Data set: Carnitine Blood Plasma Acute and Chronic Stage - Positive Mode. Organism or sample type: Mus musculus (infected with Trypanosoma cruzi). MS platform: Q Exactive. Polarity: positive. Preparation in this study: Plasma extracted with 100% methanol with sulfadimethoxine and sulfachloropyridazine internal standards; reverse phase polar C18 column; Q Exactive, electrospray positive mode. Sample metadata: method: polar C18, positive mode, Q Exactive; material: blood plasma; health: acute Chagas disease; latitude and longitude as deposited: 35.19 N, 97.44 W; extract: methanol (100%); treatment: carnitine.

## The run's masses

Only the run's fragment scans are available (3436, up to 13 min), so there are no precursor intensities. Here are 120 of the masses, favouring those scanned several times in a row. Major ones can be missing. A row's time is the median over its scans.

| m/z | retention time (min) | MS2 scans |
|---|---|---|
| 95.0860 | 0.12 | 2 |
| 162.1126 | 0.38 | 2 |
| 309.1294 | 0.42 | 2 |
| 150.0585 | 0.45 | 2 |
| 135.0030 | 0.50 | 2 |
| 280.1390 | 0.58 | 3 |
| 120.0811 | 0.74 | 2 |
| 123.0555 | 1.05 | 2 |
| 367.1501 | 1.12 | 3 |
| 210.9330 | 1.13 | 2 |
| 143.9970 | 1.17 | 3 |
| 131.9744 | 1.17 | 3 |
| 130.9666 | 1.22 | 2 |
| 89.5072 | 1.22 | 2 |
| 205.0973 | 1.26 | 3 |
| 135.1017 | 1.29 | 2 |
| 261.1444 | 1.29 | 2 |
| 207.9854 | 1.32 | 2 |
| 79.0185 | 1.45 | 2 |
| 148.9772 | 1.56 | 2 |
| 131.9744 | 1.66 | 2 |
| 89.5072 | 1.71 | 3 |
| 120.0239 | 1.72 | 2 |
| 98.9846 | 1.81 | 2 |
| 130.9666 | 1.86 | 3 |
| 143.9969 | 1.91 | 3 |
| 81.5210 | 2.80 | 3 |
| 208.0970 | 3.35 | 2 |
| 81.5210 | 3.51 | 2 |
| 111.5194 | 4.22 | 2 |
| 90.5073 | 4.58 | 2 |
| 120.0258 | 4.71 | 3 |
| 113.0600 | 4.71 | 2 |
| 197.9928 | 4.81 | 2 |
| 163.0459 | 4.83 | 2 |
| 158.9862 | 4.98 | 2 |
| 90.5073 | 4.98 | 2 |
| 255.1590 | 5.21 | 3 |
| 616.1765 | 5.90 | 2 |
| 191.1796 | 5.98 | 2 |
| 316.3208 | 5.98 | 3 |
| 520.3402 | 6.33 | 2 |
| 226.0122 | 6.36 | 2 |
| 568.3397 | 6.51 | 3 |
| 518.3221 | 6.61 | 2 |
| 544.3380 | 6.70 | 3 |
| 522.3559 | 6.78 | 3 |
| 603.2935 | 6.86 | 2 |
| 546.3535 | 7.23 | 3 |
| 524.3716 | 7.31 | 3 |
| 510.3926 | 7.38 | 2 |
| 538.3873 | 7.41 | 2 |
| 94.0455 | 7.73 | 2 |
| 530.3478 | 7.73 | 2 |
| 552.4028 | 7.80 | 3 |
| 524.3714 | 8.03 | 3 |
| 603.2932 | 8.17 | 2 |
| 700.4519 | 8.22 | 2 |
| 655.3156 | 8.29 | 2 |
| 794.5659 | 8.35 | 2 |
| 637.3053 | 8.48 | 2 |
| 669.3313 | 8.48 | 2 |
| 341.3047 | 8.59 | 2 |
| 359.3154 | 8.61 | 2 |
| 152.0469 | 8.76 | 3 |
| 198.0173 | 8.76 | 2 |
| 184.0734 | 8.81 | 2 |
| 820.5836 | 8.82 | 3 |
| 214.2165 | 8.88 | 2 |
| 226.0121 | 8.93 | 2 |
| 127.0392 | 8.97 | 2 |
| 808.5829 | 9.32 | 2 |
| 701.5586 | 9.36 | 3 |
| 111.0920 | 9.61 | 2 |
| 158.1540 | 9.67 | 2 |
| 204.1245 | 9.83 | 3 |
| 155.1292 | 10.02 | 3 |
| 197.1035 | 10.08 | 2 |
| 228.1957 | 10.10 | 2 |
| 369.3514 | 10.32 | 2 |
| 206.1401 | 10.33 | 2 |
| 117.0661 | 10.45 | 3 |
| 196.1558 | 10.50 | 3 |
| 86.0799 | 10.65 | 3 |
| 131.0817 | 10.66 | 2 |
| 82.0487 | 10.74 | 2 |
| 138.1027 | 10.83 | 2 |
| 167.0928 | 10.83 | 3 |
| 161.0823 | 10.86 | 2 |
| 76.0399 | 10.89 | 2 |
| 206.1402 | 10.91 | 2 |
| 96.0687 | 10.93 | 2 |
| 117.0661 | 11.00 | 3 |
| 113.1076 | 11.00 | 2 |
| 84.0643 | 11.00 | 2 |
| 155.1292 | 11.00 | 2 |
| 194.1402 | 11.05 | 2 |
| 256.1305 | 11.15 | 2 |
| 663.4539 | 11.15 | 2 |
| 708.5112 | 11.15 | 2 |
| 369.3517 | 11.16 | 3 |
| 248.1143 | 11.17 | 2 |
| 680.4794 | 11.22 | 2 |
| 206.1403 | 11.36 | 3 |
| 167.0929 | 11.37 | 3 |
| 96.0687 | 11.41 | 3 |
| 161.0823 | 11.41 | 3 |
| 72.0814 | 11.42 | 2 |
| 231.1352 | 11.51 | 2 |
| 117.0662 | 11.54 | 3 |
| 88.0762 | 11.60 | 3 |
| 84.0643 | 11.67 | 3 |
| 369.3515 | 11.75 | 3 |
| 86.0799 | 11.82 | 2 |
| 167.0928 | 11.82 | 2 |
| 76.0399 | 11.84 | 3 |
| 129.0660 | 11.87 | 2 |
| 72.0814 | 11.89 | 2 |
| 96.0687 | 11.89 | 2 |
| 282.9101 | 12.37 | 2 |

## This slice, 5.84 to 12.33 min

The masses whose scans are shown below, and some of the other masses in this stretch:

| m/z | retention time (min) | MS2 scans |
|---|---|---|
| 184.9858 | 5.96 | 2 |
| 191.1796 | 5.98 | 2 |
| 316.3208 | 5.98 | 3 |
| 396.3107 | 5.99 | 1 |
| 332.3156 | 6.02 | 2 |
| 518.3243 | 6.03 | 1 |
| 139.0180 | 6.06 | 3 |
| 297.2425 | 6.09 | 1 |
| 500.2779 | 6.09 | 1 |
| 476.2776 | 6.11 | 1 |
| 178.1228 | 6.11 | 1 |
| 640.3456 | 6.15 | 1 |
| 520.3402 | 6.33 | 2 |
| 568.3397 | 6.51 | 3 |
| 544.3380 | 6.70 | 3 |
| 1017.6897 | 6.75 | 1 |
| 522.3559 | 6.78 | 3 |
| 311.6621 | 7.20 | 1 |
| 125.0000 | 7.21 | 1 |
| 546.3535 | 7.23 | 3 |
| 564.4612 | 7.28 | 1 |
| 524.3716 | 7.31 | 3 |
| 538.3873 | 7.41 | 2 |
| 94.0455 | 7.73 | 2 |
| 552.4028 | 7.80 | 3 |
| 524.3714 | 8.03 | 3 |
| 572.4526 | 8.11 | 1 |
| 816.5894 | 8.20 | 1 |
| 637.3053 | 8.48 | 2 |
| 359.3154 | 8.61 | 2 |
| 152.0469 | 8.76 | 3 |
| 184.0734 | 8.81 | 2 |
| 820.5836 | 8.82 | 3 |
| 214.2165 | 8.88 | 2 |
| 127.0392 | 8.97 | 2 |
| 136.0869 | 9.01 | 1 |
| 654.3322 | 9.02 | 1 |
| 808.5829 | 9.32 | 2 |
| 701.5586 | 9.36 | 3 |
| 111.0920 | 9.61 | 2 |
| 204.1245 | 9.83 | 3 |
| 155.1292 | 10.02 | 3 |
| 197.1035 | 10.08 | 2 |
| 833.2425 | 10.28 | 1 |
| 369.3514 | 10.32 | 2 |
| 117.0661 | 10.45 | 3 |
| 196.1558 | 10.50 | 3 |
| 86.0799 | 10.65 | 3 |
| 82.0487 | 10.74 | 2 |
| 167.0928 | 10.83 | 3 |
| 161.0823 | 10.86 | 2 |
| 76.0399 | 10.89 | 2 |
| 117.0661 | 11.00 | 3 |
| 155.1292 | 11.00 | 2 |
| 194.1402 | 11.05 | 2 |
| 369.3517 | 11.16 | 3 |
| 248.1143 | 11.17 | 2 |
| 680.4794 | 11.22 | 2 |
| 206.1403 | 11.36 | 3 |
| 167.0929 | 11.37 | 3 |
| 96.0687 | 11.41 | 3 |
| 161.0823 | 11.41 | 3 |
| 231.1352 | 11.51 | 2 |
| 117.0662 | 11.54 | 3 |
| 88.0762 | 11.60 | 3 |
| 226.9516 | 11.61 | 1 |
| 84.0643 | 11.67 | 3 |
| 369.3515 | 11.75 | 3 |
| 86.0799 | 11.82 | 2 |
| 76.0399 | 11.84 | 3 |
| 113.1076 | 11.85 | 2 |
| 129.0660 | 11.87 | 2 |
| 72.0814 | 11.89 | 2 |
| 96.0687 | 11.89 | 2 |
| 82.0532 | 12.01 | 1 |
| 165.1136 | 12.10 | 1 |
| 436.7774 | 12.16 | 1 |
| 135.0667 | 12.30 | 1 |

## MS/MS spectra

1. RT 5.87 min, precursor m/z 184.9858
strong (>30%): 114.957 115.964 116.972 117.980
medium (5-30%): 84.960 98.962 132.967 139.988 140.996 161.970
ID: Likely inorganic or metal-containing ion. Estimated probability 0.80.

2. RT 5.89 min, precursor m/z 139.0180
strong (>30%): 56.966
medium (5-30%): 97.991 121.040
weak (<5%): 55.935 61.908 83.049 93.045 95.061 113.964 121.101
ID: Likely calcium adduct ion: CaC4H7N2O+. Estimated probability 0.92.

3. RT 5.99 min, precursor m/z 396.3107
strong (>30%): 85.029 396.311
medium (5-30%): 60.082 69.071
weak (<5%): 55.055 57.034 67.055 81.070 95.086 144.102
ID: Ion formula C23H42NO4+; adduct and structure open. Estimated probability 1.00. Likely class: Fatty Acyls.
Peak assignments: 60.082 C3H10N+; 69.071 C5H9+; 81.070 C6H9+; 85.029 C4H5O2+; 396.311 C23H42NO4+ (precursor)

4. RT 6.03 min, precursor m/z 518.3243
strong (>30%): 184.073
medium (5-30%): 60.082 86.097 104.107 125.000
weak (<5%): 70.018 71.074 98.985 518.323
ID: [M+H]+ of LPC 18:3, C26H48NO7P (rule-based lipid annotation).
Peak assignments: 60.082 C3H10N+; 86.097 C5H12N+; 104.107 C5H14NO+; 125.000 C2H6O4P+; 184.073 C5H15NO4P+; 518.323 C26H49NO7P+ (precursor)

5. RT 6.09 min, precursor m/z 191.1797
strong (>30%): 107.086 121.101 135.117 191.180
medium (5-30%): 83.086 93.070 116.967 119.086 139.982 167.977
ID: Ion formula C14H23+; adduct and structure open. May be an in-source fragment. Estimated probability 1.00.
Peak assignments: 83.086 C6H11+; 93.070 C7H9+ (loss of C7H14); 107.086 C8H11+ (loss of C6H12); 119.086 C9H11+ (loss of C5H12); 121.101 C9H13+ (loss of C5H10); 135.117 C10H15+ (loss of C4H8); 191.180 C14H23+ (precursor)

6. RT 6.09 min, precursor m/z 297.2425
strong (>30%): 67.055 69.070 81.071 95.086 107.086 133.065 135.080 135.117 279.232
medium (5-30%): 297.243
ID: Ion formula C18H33O3+; adduct and structure open. Estimated probability 1.00.
Peak assignments: 67.055 C5H7+; 69.070 C5H9+; 81.071 C6H9+; 95.086 C7H11+; 107.086 C8H11+; 133.065 C9H9O+; 135.080 C9H11O+; 135.117 C10H15+; 279.232 C18H31O2+ (loss of H2O); 297.243 C18H33O3+ (precursor)

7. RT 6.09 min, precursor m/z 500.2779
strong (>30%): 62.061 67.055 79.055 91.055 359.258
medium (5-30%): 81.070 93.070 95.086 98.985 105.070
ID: Lipid: LPE 20:5 (C25H42NO7P, [M+H]+).
Peak assignments: 62.061 C2H8NO+; 67.055 C5H7+; 79.055 C6H7+; 81.070 C6H9+; 91.055 C7H7+; 93.070 C7H9+; 95.086 C7H11+; 98.985 H4O4P+; 105.070 C8H9+; 359.258 C23H35O3+

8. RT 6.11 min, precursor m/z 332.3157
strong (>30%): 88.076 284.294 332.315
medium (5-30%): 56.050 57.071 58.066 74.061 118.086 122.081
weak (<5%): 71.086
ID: Ion formula C19H42NO3+; adduct and structure open. Estimated probability 0.97. Likely class: Organonitrogen compounds.
Chance of each structure for C19H42NO3 [M]+: CCCCCCCCCCCCCCC[N+](O)(CCO)CCO (in silico) 14%; something else 86%
Peak assignments: 56.050 C3H6N+; 57.071 C4H9+; 58.066 C3H8N+; 71.086 C5H11+; 74.061 C3H8NO+; 88.076 C4H10NO+; 118.086 C5H12NO2+; 122.081 C4H12NO3+; 332.315 C19H42NO3+ (precursor)

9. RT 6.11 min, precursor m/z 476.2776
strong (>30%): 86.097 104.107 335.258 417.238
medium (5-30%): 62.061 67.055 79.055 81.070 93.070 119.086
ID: Level 3: LPE 18:3 | C23H42NO7P | [M+H]+.
Peak assignments: 62.061 C2H8NO+; 67.055 C5H7+; 79.055 C6H7+; 81.070 C6H9+; 93.070 C7H9+; 119.086 C9H11+; 335.258 C21H35O3+

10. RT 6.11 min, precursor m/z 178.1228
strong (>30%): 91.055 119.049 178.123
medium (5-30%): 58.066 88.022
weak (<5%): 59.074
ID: Ion formula C11H16NO+; adduct and structure open. Estimated probability 1.00. Likely class: Benzene and substituted derivatives.
Chance of each structure for C11H16NO [M]+: (3-formylphenyl)methyl-trimethylazanium, C[N+](C)(C)Cc1cccc(C=O)c1 34%; (2-formylphenyl)methyl-trimethylazanium, C[N+](C)(C)Cc1ccccc1C=O 27%; trimethyl(phenacyl)azanium, C[N+](C)(C)CC(=O)c1ccccc1 16%; (4-formylphenyl)methyl-trimethylazanium, C[N+](C)(C)Cc1ccc(C=O)cc1 4%; something else 19%
Peak assignments: 58.066 C3H8N+; 91.055 C7H7+ (loss of C4H9NO); 119.049 C8H7O+ (loss of C3H9N); 178.123 C11H16NO+ (precursor)

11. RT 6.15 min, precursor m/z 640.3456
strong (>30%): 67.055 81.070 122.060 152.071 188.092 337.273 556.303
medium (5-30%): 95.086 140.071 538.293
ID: Ion C29H55NO12P+, likely [M+H]+ of C29H54NO12P; structure open. Estimated probability 0.91.
Chance of each structure for C29H54NO12P [M+H]+: CCCCCC=CCC=CCCCCCCCC(=O)OCC(O)COP(=O)(O)OCCNCC1(O)OCC(O)C(O)C1O 39%; CCCCCC=CCC=CCCCCCCCC(=O)OC(CO)COP(=O)(O)OCCNCC1(O)OCC(O)C(O)C1O 27%; Hexosyl LPE 18:2, CCCCCC=CCC=CCCCCCCCC(=O)OC(CO)COP(=O)(O)OCCNC1OC(CO)C(O)C(O)C1O 6%; something else 28%
Peak assignments: 67.055 C5H7+; 81.070 C6H9+; 95.086 C7H11+; 122.060 C7H8NO+; 140.071 C7H10NO2+; 152.071 C8H10NO2+; 188.092 C8H14NO4+; 337.273 C21H37O3+; 538.293 C28H45NO7P+

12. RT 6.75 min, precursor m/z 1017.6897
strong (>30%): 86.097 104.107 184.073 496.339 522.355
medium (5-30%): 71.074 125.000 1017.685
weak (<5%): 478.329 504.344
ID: Low-mass fragments fit 104.107 C5H14NO+, 86.097 C5H12N+. Possible markers: 104.107 (choline).

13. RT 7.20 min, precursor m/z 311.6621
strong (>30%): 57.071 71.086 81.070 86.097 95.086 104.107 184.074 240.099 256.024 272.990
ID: Low-mass fragments fit 104.107 C5H14NO+, 95.086 C7H11+, 86.097 C5H12N+, 81.070 C6H9+, 71.086 C5H11+, 57.071 C4H9+. Possible markers: 104.107 (choline).

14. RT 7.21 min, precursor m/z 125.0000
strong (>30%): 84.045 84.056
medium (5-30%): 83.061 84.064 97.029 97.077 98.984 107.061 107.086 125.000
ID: Best ion formula, uncertain: C2H6O4P+. May be an in-source fragment.

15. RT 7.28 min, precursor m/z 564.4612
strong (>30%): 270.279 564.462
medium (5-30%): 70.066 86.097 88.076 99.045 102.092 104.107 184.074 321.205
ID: Formula candidates: C34H62NO5+ 0.55. Under C34H62NO5+: assigned product ions: 270.279 C17H36NO+, 99.045 C5H7O2+.

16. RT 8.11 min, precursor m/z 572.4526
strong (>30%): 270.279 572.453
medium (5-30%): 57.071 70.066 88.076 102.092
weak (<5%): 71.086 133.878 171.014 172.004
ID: Formula candidates: C32H62NO7+ 0.89. Under C32H62NO7+: assigned ions: 270.279 C17H36NO+, 102.092 C5H12NO+, 88.076 C4H10NO+, 70.066 C4H8N+, 57.071 C4H9+.

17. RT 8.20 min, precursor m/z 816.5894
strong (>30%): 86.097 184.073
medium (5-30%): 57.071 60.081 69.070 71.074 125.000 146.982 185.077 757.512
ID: Best ion formula, uncertain: C46H84NNaO7P+. Estimated probability 0.57. Likely class: Glycerophospholipids.
Peak assignments: 57.071 C4H9+; 60.081 C3H10N+; 69.070 C5H9+; 86.097 C5H12N+; 146.982 C2H5NaO4P+

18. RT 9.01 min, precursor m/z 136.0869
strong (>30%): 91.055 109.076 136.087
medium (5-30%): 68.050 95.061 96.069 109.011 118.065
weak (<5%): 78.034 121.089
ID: Ion formula C7H10N3+; adduct and structure open. Estimated probability 1.00.
Peak assignments: 68.050 C4H6N+ (loss of C3H4N2); 78.034 C5H4N+ (loss of C2H6N2); 95.061 C5H7N2+ (loss of C2H3N); 109.076 C6H9N2+ (loss of HCN); 136.087 C7H10N3+ (precursor)

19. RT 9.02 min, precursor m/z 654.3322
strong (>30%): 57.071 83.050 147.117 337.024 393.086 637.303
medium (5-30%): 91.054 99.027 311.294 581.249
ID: Best ion formula, uncertain: C33H54NO8P2+. Estimated probability 0.79.
Chance of each structure for C33H50O8P2 [M+NH4]+: CC(C)(C)c1ccc(OP2(=O)OCC3(CO2)COP(=O)(Oc2ccc(C(C)(C)C)cc2C(C)(C)C)OC3)c(C(C)(C)C)c1 51%; something else 49%
Peak assignments: 57.071 C4H9+; 83.050 C5H7O+; 91.054 C7H7+; 147.117 C11H15+; 337.024 C11H15O8P2+; 393.086 C15H23O8P2+

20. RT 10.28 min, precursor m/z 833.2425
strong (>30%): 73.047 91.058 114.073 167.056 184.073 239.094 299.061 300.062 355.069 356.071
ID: Likely siloxane background ion. Estimated probability 0.95.

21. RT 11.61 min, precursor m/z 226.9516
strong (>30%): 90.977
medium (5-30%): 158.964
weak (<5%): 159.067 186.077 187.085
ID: Likely salt cluster ion. Estimated probability 0.97.

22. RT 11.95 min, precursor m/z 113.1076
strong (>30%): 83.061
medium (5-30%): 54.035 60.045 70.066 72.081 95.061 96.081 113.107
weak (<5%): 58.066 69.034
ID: Ion C6H13N2+, likely [M+H]+ of C6H12N2; structure open. Estimated probability 0.87.
Peak assignments: 54.035 C3H4N+ (loss of C3H9N); 58.066 C3H8N+ (loss of C3H5N); 70.066 C4H8N+ (loss of C2H5N); 72.081 C4H10N+ (loss of C2H3N); 83.061 C4H7N2+ (loss of C2H6); 96.081 C6H10N+ (loss of NH3); 113.107 C6H13N2+ (precursor)

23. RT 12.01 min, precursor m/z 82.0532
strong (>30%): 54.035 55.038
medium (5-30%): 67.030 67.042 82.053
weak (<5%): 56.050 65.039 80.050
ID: Low-mass fragments fit 67.030 C3H3N2+, 54.035 C3H4N+.

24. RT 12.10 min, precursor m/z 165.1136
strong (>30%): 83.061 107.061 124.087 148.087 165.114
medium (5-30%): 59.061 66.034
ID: Ion formula C8H13N4+; adduct and structure open. Estimated probability 1.00.
Peak assignments: 59.061 C2H7N2+; 66.034 C4H4N+ (loss of C4H9N3); 83.061 C4H7N2+ (loss of C4H6N2); 107.061 C6H7N2+ (loss of C2H6N2); 124.087 C6H10N3+ (loss of C2H3N); 148.087 C8H10N3+ (loss of NH3); 165.114 C8H13N4+ (precursor)

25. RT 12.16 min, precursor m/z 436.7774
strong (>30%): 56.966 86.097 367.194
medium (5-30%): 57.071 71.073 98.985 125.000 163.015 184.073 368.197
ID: Low-mass fragments fit 86.097 C5H12N+, 57.071 C4H9+.

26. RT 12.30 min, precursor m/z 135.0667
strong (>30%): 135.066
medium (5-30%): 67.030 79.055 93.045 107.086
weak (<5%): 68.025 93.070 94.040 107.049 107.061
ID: Ion C6H7N4+, likely [M+H]+ of C6H6N4; structure open. Estimated probability 0.98.
Chance of each structure for C6H6N4 [M+H]+: 2-amino-4-methylpyrimidine-5-carbonitrile, Cc1nc(N)ncc1C#N 6%; 2-amino-6-methylpyrimidine-4-carbonitrile, Cc1cc(C#N)nc(N)n1 5%; something else 89%
Peak assignments: 67.030 C3H3N2+ (loss of C3H4N2); 93.045 C5H5N2+ (loss of CH2N2); 94.040 C4H4N3+ (loss of C2H3N); 135.066 C6H7N4+ (precursor)

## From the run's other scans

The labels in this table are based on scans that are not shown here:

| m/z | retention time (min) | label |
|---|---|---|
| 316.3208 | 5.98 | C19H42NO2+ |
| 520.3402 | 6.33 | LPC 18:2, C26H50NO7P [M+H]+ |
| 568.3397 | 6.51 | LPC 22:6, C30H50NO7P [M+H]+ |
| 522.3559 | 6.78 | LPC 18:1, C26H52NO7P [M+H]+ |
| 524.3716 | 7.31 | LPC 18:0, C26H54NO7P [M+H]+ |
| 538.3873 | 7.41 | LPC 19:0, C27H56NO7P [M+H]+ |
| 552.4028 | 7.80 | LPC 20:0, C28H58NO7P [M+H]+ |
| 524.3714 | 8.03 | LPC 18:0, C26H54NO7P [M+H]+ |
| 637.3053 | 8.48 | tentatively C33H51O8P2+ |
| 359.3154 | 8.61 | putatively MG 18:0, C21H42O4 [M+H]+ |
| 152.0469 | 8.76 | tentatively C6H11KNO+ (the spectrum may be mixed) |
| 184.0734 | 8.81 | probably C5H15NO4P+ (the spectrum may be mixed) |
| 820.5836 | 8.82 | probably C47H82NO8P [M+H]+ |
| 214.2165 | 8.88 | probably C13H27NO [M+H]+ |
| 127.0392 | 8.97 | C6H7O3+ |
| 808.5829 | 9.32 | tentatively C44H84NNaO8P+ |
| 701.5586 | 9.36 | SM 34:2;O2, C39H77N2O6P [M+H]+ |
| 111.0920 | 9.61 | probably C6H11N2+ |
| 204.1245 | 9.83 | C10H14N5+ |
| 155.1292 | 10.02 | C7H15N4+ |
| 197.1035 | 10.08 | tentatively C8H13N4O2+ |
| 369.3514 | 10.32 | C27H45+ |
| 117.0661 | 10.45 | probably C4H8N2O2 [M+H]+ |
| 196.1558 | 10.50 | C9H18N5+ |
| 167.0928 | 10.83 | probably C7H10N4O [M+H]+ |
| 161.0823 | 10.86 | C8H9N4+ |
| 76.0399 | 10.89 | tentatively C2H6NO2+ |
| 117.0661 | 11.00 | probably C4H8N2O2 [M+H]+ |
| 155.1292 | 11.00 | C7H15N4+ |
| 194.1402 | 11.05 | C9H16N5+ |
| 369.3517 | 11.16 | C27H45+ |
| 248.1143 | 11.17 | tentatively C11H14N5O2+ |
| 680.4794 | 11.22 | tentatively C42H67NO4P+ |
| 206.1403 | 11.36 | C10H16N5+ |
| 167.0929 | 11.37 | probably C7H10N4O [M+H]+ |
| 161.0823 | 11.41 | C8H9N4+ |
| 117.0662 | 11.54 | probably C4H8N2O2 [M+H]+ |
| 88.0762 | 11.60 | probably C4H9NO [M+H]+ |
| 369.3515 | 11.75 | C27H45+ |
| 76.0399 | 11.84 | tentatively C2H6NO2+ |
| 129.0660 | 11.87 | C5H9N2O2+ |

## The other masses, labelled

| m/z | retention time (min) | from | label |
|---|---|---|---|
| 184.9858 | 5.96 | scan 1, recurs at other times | probably an inorganic or metal-containing ion (perhaps background, or a peak's tail) |
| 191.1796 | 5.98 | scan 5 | C14H23+ |
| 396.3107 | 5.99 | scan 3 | C23H42NO4+ |
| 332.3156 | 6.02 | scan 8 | C19H42NO3+ |
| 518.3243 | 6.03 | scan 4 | LPC 18:3, C26H48NO7P [M+H]+ |
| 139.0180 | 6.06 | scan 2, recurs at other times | probably a calcium adduct ion (perhaps background, or a peak's tail) |
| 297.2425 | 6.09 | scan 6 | C18H33O3+ |
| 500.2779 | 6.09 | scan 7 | LPE 20:5, C25H42NO7P [M+H]+ |
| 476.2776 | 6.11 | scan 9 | LPE 18:3, C23H42NO7P [M+H]+ |
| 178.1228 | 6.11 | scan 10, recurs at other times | C11H16NO+ (perhaps background, or a peak's tail) |
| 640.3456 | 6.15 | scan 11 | probably C29H54NO12P [M+H]+ |
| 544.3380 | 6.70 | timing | probably [M+Na]+ of the molecule that gives 522.3559 (LPC 18:1) |
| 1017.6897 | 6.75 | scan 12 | unassigned |
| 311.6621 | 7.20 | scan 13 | unassigned |
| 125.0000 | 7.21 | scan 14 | tentatively C2H6O4P+ |
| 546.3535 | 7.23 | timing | probably [M+Na]+ of the molecule that gives 524.3716 (LPC 18:0) |
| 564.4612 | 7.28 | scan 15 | unassigned |
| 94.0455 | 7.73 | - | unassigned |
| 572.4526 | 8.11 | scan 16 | unassigned |
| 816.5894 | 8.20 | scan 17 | tentatively C46H84NNaO7P+ |
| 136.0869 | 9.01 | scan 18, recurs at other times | C7H10N3+ (perhaps background, or a peak's tail) |
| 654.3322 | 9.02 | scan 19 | tentatively C33H54NO8P2+ |
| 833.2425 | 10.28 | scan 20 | probably a siloxane background ion |
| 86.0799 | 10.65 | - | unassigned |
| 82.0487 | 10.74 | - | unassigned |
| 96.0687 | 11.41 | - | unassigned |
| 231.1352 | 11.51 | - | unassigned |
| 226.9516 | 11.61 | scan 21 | probably a salt cluster ion |
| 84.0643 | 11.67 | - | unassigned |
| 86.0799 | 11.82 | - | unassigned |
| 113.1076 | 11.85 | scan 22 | probably C6H12N2 [M+H]+ |
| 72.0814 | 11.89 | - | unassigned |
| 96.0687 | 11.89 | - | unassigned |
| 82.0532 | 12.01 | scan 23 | unassigned |
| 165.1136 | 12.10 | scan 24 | C8H13N4+ |
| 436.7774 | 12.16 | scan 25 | unassigned |
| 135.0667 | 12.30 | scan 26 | probably C6H6N4 [M+H]+ |

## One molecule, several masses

- At 6.78 min, 2 masses probably come from one molecule, LPC 18:1 (C26H52NO7P): 522.3559 [M+H]+ and 544.3380 [M+Na]+.
- At 7.31 min, 2 masses probably come from one molecule, LPC 18:0 (C26H54NO7P): 524.3716 [M+H]+ and 546.3535 [M+Na]+.